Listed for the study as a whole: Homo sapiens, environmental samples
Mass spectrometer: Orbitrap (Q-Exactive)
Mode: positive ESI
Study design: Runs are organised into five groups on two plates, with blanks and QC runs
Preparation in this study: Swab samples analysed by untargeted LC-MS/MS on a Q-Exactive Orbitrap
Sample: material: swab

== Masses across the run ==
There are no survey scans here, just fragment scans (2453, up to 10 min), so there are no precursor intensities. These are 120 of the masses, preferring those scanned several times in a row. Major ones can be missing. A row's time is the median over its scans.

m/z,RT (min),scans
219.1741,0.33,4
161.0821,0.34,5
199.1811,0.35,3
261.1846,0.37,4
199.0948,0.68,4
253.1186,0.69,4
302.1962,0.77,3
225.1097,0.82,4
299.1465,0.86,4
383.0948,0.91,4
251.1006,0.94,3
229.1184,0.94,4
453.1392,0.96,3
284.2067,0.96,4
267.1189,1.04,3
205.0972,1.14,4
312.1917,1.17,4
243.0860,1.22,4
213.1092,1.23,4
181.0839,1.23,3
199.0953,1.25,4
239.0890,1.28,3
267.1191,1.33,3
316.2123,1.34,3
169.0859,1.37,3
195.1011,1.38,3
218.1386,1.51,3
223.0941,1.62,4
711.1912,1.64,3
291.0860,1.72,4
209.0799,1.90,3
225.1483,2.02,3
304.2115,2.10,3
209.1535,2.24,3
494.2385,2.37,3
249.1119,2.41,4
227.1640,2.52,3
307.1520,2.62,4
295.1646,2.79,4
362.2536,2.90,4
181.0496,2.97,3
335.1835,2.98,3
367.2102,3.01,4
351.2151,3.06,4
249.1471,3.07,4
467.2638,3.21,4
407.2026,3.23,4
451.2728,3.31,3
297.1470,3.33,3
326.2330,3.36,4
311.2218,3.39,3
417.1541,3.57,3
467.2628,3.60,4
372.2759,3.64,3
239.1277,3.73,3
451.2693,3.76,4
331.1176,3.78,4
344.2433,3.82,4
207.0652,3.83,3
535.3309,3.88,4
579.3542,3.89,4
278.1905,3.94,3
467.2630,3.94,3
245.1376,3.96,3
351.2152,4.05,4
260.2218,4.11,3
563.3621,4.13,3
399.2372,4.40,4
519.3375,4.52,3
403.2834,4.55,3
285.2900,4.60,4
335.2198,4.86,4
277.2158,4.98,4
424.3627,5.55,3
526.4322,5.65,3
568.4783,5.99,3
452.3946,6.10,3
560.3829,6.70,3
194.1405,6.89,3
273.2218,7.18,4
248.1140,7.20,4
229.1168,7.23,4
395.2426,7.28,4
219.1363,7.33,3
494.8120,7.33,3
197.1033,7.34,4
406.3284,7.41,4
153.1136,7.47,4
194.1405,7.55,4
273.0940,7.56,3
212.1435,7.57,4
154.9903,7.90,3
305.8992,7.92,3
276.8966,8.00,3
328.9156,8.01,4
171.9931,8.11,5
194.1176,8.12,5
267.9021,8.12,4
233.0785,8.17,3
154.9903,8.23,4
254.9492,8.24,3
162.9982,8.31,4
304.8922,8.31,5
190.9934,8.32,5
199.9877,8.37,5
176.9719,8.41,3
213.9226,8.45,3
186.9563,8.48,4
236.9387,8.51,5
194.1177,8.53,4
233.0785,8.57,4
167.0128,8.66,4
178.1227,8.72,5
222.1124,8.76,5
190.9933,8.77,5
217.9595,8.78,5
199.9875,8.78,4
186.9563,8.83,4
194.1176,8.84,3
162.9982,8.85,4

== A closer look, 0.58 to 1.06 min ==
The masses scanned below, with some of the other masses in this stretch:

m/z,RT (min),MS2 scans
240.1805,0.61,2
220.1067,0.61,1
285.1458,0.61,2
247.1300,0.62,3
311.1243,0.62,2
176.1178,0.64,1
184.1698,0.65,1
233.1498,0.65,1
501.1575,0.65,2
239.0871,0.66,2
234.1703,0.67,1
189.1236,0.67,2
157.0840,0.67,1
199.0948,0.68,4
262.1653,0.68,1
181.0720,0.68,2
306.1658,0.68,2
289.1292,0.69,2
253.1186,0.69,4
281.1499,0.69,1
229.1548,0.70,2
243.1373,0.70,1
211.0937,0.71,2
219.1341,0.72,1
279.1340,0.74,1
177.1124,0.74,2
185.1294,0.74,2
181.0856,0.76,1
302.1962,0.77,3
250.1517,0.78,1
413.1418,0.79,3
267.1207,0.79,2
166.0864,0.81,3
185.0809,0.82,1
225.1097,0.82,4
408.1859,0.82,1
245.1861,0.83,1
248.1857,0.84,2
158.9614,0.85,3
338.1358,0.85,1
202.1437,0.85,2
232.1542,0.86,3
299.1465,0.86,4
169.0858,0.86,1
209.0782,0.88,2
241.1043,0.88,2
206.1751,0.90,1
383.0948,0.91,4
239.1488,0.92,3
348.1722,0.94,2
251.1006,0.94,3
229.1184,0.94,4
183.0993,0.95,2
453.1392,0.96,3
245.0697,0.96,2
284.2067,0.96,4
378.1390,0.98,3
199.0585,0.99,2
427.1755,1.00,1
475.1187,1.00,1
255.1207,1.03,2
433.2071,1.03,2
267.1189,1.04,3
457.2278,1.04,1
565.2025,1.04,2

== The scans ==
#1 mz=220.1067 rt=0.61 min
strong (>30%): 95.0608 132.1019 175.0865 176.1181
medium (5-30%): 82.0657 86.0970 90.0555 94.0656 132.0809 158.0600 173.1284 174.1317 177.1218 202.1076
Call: Mass differences fit CO2 to 176.1181, CH3NO to 175.0865. Low-mass fragments fit 132.0809 C9H10N+, 95.0608 C5H7N2+, 94.0656 C6H8N+, 90.0555 C3H8NO2+, 86.0970 C5H12N+, 82.0657 C5H8N+.

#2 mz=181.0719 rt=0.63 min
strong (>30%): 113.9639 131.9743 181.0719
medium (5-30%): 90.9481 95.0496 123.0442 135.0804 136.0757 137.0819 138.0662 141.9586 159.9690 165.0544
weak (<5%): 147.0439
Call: Ion formula probably C7H9N4O2+.

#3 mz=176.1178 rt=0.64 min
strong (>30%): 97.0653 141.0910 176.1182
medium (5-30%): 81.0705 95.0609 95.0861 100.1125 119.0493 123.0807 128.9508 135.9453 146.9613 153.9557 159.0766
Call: Ion formula probably C10H14N3+. This scan alone may not settle the call. Some main peaks are unassigned, so the spectrum may be mixed.

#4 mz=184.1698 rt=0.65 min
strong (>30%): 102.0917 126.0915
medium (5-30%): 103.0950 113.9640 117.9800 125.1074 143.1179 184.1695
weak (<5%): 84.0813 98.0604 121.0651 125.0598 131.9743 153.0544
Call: C11H22NO+; most likely C11H21NO as [M+H]+. No structure assigned. (p = 0.75).
Assigned peaks:
184.1695: C11H22NO+ precursor
126.0915: C7H12NO+ (loss of C4H10)
102.0917: C5H12NO+ (loss of C6H10)
98.0604: C5H8NO+ (loss of C6H14)

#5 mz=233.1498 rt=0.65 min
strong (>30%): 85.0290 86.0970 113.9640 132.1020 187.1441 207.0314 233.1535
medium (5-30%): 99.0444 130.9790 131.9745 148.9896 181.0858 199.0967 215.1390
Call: Mass differences fit H2O to 215.1390, CH2O2 to 187.1441. Low-mass fragments fit 132.1020 C6H14NO2+, 99.0444 C5H7O2+, 86.0970 C5H12N+, 85.0290 C4H5O2+.

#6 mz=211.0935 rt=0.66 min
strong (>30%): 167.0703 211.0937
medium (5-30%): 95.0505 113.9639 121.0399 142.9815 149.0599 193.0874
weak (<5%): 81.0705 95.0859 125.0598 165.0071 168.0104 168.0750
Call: Composition C9H16NaO4+; not identified further. This ion alone may not settle the call.

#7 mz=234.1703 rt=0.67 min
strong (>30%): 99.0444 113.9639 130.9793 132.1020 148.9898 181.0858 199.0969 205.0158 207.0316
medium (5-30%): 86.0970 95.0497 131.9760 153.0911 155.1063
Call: Ion formula probably C11H24NO4+. This scan alone may not settle the call. Some main peaks are unassigned, so the spectrum may be mixed.

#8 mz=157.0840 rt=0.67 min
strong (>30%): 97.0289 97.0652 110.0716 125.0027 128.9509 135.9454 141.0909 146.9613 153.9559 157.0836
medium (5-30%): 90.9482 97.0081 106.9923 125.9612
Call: Ion formula probably C6H14NaO3+. This spectrum alone may not be enough to confirm it. Some main peaks are unassigned, so the spectrum may be mixed.

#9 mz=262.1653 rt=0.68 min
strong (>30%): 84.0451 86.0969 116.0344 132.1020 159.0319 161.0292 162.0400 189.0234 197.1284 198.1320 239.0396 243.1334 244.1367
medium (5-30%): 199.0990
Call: Composition C12H24NO5+; not identified further. This scan alone may not settle the call. Some main peaks are unassigned, so the spectrum may be mixed.

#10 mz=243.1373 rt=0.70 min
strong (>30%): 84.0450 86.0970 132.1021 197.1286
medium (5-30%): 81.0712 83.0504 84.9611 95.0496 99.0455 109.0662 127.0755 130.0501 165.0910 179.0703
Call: Mass differences fit C6H6 to 165.0910. Low-mass fragments fit 127.0755 C7H11O2+, 95.0496 C6H7O+, 86.0970 C5H12N+.

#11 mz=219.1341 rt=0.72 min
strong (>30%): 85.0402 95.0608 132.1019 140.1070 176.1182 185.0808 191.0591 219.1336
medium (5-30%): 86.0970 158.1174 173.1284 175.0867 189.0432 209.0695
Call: Ion formula probably C9H19N2O4+.

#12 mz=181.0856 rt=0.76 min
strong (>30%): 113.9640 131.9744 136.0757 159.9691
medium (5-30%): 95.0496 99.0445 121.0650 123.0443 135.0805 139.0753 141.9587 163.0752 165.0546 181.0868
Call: Ion formula probably C10H13O3+. Some main peaks are unassigned, so the spectrum may be mixed.

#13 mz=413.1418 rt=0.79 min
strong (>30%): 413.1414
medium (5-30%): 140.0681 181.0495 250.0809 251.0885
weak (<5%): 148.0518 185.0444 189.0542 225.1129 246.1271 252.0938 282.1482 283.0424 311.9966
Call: C17H26NaO10+; most likely C17H26O10 as [M+Na]+. No structure assigned. (p = 0.94).
Assigned peaks:
413.1414: C17H26NaO10+ precursor
283.0424: C10H12NaO8+
251.0885: C11H16NaO5+
250.0809: C11H15NaO5+•
225.1129: C12H17O4+
189.0542: C11H9O3+
185.0444: C8H9O5+
181.0495: C9H9O4+
Possible structures for C17H26O10 [M+Na]+ (probability):
0.50 COc1cc(CC(O)CO)cc(OC)c1OC1OC(CO)C(O)C(O)C1O
0.50 not listed

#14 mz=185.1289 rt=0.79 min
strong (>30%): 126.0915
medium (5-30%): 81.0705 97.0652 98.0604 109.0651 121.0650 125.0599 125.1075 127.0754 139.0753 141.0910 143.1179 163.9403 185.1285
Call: C9H17N2O2+; most likely C9H16N2O2 as [M+H]+. No structure assigned. (p = 0.80).
Assigned peaks:
185.1285: C9H17N2O2+ precursor
143.1179: C7H15N2O+ (loss of C2H2O)
141.0910: C8H13O2+ (loss of CH4N2)
139.0753: C8H11O2+ (loss of CH6N2)
127.0754: C7H11O2+ (loss of C2H6N2)
126.0915: C7H12NO+ (loss of C2H5NO)
125.1075: C7H13N2+ (loss of C2H4O2)
125.0599: C7H9O2+ (loss of C2H8N2)
121.0650: C8H9O+
109.0651: C7H9O+ (loss of C2H8N2O)
98.0604: C5H8NO+ (loss of C4H9NO)
97.0652: C6H9O+ (loss of C3H8N2O)
81.0705: C6H9+
Possible structures for C9H16N2O2 [M+H]+ (probability):
0.47 N-[3-(2-oxopyrrolidin-1-yl)propyl]acetamide, CC(=O)NCCCN1CCCC1=O
0.53 not listed

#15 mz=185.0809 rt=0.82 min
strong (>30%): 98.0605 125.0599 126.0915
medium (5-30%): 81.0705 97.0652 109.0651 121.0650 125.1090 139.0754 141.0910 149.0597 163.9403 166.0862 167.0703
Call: C9H13O4+; most likely C9H12O4 as [M+H]+. No structure assigned. (p = 0.75).
Assigned peaks:
167.0703: C9H11O3+ (loss of H2O)
149.0597: C9H9O2+ (loss of 2 H2O)
141.0910: C8H13O2+ (loss of CO2)
139.0754: C8H11O2+ (loss of CH2O2)
125.0599: C7H9O2+ (loss of C2H4O2)
121.0650: C8H9O+ (loss of CH2O2 + H2O)
109.0651: C7H9O+ (loss of C2H4O3)
97.0652: C6H9O+ (loss of C3H4O3)
81.0705: C6H9+
Possible structures for C9H12O4 [M+H]+ (probability):
0.13 Vanylglycol, COc1cc(C(O)CO)ccc1O
0.87 not listed

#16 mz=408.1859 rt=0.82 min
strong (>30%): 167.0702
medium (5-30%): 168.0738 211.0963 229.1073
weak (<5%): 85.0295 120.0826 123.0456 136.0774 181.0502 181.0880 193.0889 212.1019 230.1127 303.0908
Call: Elutes with scan 13, and the two masses fit one molecule, C17H26O10, as [M+Na]+ there and [M+NH4]+ here. Tentatively COc1cc(CC(O)CO)cc(OC)c1OC1OC(CO)C(O)C(O)C1O or a related isomer (C17H26O10, [M+NH4]+). (p = 0.53).
Assigned peaks:
229.1073: C11H17O5+
211.0963: C11H15O4+
167.0702: C9H11O3+

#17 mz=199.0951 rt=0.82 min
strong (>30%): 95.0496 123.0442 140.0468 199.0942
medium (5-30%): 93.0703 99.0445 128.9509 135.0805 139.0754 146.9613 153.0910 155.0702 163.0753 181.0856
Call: Mass differences fit H2O to 181.0856, 2 H2O to 163.0753, CH2O2 to 153.0910. Low-mass fragments fit 155.0702 C8H11O3+, 135.0805 C9H11O+, 123.0442 C7H7O2+, 99.0445 C5H7O2+, 95.0496 C6H7O+, 93.0703 C7H9+.

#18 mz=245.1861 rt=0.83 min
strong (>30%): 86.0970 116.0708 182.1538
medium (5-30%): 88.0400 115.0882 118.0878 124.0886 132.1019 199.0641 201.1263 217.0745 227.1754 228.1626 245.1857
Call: C12H25N2O3+; most likely C12H24N2O3 as [M+H]+. No structure assigned. (p = 0.79).
Assigned peaks:
245.1857: C12H25N2O3+ precursor
227.1754: C12H23N2O2+ (loss of H2O)
182.1538: C11H20NO+ (loss of CH5NO2)
132.1019: C6H14NO2+
116.0708: C5H10NO2+
88.0400: C3H6NO2+
86.0970: C5H12N+

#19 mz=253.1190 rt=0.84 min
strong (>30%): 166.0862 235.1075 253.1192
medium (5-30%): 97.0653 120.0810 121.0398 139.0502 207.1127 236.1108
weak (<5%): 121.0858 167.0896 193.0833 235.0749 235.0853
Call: C12H17N2O4+; most likely C12H16N2O4 as [M+H]+. No structure assigned. (p = 0.78).
Assigned peaks:
253.1192: C12H17N2O4+ precursor
235.1075: C12H15N2O3+ (loss of H2O)
207.1127: C11H15N2O2+ (loss of CH2O2)
166.0862: C9H12NO2+ (loss of C3H5NO2)
139.0502: C6H7N2O2+
121.0398: C6H5N2O+
120.0810: C8H10N+
97.0653: C6H9O+

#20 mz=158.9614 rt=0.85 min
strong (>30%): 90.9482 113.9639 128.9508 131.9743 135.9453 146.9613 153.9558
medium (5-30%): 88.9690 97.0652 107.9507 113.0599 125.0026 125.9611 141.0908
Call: Likely salt cluster ion. (p = 0.80)

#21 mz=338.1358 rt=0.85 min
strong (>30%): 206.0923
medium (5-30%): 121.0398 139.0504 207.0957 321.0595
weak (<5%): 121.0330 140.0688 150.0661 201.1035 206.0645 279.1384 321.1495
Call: Low-mass fragments fit 139.0504 C6H7N2O2+. Formula candidates: C16H16N7O2+, score 0.08.

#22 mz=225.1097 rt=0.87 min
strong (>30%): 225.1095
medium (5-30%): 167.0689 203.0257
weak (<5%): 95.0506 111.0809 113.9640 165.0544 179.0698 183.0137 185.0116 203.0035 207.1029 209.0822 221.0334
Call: Ion formula probably C10H18NaO4+.

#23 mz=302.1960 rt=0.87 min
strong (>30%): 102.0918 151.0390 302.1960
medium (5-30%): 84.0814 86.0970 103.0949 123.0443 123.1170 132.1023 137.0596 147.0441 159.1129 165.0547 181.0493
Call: Tentatively CC1(C)CC(OC(=O)CCC(=O)O)CC(C)(C)N1CCO (C15H27NO5, [M+H]+). (p = 0.70).
Assigned peaks:
302.1960: C15H28NO5+ precursor
165.0547: C9H9O3+
151.0390: C8H7O3+
147.0441: C9H7O2+
137.0596: C8H9O2+
132.1023: C6H14NO2+
123.1170: C9H15+
123.0443: C7H7O2+
102.0918: C5H12NO+
86.0970: C5H12N+
84.0814: C5H10N+
Possible structures for C15H27NO5 [M+H]+ (probability):
0.70 CC1(C)CC(OC(=O)CCC(=O)O)CC(C)(C)N1CCO
0.30 not listed

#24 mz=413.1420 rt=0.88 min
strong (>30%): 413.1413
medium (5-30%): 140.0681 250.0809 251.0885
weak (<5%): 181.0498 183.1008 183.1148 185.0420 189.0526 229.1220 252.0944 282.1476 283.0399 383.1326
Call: Elutes with scan 16, and together they fit one molecule, C17H26O10, as [M+NH4]+ there and [M+Na]+ here. That would make the ion C17H26NaO10+.
Assigned peaks:
413.1413: C17H26NaO10+ precursor
383.1326: C16H24NaO9+ (loss of CH2O)
251.0885: C11H16NaO5+
250.0809: C11H15NaO5+•
229.1220: C15H17O2+
189.0526: C9H10NaO3+
185.0420: C6H10NaO5+
183.1008: C10H15O3+
181.0498: C9H9O4+
Possible structures for C17H26O10 [M+Na]+ (probability):
0.50 COc1cc(CC(O)CO)cc(OC)c1OC1OC(CO)C(O)C(O)C1O
0.50 not listed

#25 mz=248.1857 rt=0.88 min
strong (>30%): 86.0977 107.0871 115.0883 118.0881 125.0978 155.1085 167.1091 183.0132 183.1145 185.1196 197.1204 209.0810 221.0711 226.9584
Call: C12H26NO4+; most likely C12H22O4 as [M+NH4]+. No structure assigned. Some main peaks are unassigned, so the spectrum may be mixed.

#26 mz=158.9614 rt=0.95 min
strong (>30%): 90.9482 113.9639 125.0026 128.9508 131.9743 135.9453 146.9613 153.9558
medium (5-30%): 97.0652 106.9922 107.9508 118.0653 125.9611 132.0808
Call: Likely salt cluster ion. (p = 0.80)

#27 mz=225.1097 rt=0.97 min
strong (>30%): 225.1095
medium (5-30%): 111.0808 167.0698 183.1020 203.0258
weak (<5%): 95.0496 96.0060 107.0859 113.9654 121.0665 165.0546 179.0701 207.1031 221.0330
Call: Low-mass fragments fit 111.0808 C7H11O+.

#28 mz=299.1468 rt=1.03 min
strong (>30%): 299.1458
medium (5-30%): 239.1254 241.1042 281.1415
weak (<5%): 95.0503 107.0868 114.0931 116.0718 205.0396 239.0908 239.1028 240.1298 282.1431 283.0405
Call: Ion formula probably C13H24NaO6+. This scan alone may not settle the call. (p = 0.74).
Assigned peaks:
299.1458: C13H24NaO6+ precursor
241.1042: C10H18NaO5+ (loss of C3H6O)
239.1254: C11H20NaO4+ (loss of C2H4O2)

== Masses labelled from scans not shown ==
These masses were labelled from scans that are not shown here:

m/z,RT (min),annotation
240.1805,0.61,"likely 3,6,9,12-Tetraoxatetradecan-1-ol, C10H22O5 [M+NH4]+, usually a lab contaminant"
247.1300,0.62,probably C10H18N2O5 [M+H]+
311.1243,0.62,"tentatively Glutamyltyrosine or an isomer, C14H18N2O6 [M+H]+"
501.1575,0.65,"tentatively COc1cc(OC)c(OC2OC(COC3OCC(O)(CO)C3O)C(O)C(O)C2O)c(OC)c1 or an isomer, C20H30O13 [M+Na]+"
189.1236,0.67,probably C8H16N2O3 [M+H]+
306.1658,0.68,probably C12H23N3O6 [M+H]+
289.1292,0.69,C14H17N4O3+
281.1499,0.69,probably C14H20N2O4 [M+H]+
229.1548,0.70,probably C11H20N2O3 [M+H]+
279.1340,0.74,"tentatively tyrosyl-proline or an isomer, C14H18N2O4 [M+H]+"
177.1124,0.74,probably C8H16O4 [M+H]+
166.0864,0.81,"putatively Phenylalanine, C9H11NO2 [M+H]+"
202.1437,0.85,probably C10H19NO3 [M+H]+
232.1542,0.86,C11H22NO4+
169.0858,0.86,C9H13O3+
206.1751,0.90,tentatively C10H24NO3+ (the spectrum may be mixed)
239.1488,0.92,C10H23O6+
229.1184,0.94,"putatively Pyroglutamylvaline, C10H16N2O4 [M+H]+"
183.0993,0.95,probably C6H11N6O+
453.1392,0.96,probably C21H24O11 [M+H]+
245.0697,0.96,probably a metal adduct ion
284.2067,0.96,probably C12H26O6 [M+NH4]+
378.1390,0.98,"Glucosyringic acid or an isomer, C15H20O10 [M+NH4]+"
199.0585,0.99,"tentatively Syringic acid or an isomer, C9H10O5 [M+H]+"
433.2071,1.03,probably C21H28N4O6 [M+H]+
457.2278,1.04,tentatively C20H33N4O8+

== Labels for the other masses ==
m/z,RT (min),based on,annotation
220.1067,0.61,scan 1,unknown
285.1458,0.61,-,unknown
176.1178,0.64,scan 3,tentatively C10H14N3+ (the spectrum may be mixed)
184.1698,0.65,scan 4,probably C11H21NO [M+H]+
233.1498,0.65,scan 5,unknown
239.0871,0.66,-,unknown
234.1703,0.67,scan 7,tentatively C11H24NO4+ (the spectrum may be mixed)
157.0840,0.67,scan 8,tentatively C6H14NaO3+ (the spectrum may be mixed)
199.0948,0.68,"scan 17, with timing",probably [M+Na]+ of the molecule that gives 177.1124 (C8H16O4)
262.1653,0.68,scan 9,probably C12H24NO5+ (the spectrum may be mixed)
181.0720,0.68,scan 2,tentatively C7H9N4O2+
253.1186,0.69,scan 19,probably C12H16N2O4 [M+H]+
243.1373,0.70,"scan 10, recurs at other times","unknown (perhaps background, or a peak's tail)"
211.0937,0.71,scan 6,probably C9H16NaO4+
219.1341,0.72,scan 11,tentatively C9H19N2O4+
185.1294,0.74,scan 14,probably C9H16N2O2 [M+H]+
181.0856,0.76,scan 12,tentatively C10H13O3+ (the spectrum may be mixed)
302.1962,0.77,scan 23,"tentatively CC1(C)CC(OC(=O)CCC(=O)O)CC(C)(C)N1CCO, C15H27NO5 [M+H]+, usually a lab contaminant"
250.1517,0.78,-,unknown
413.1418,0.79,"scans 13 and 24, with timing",probably [M+Na]+ of the molecule that gives 408.1859 (tentatively COc1cc(CC(O)CO)cc(OC)c1OC1OC(CO)C(O)C(O)C1O or an isomer)
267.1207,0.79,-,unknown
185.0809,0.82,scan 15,probably C9H12O4 [M+H]+
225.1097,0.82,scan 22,tentatively C10H18NaO4+
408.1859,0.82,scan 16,"tentatively COc1cc(CC(O)CO)cc(OC)c1OC1OC(CO)C(O)C(O)C1O or an isomer, C17H26O10 [M+NH4]+"
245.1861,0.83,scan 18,probably C12H24N2O3 [M+H]+
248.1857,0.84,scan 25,probably C12H22O4 [M+NH4]+ (the spectrum may be mixed)
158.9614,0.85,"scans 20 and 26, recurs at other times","probably a salt cluster ion (perhaps background, or a peak's tail)"
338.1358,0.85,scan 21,unknown
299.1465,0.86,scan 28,tentatively C13H24NaO6+
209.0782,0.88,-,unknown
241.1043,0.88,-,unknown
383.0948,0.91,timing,probably [M+Na]+ of the molecule that gives 378.1390 (Glucosyringic acid or an isomer)
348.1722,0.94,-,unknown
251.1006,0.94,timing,probably [M+Na]+ of the molecule that gives 229.1184 (putatively Pyroglutamylvaline)
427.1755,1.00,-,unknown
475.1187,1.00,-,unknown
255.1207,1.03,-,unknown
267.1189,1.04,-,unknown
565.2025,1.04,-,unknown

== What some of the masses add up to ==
- At 0.74 min, 2 masses probably come from one molecule, C8H16O4: 177.1124 [M+H]+ and 199.0948 [M+Na]+.
- At 0.82 min, 2 masses probably come from one molecule, tentatively COc1cc(CC(O)CO)cc(OC)c1OC1OC(CO)C(O)C(O)C1O or an isomer (C17H26O10): 408.1859 [M+NH4]+ and 413.1418 [M+Na]+.
- At 0.94 min, 2 masses probably come from one molecule, putatively Pyroglutamylvaline (C10H16N2O4): 229.1184 [M+H]+ and 251.1006 [M+Na]+.
- At 0.98 min, 2 masses probably come from one molecule, Glucosyringic acid or an isomer (C15H20O10): 378.1390 [M+NH4]+ and 383.0948 [M+Na]+.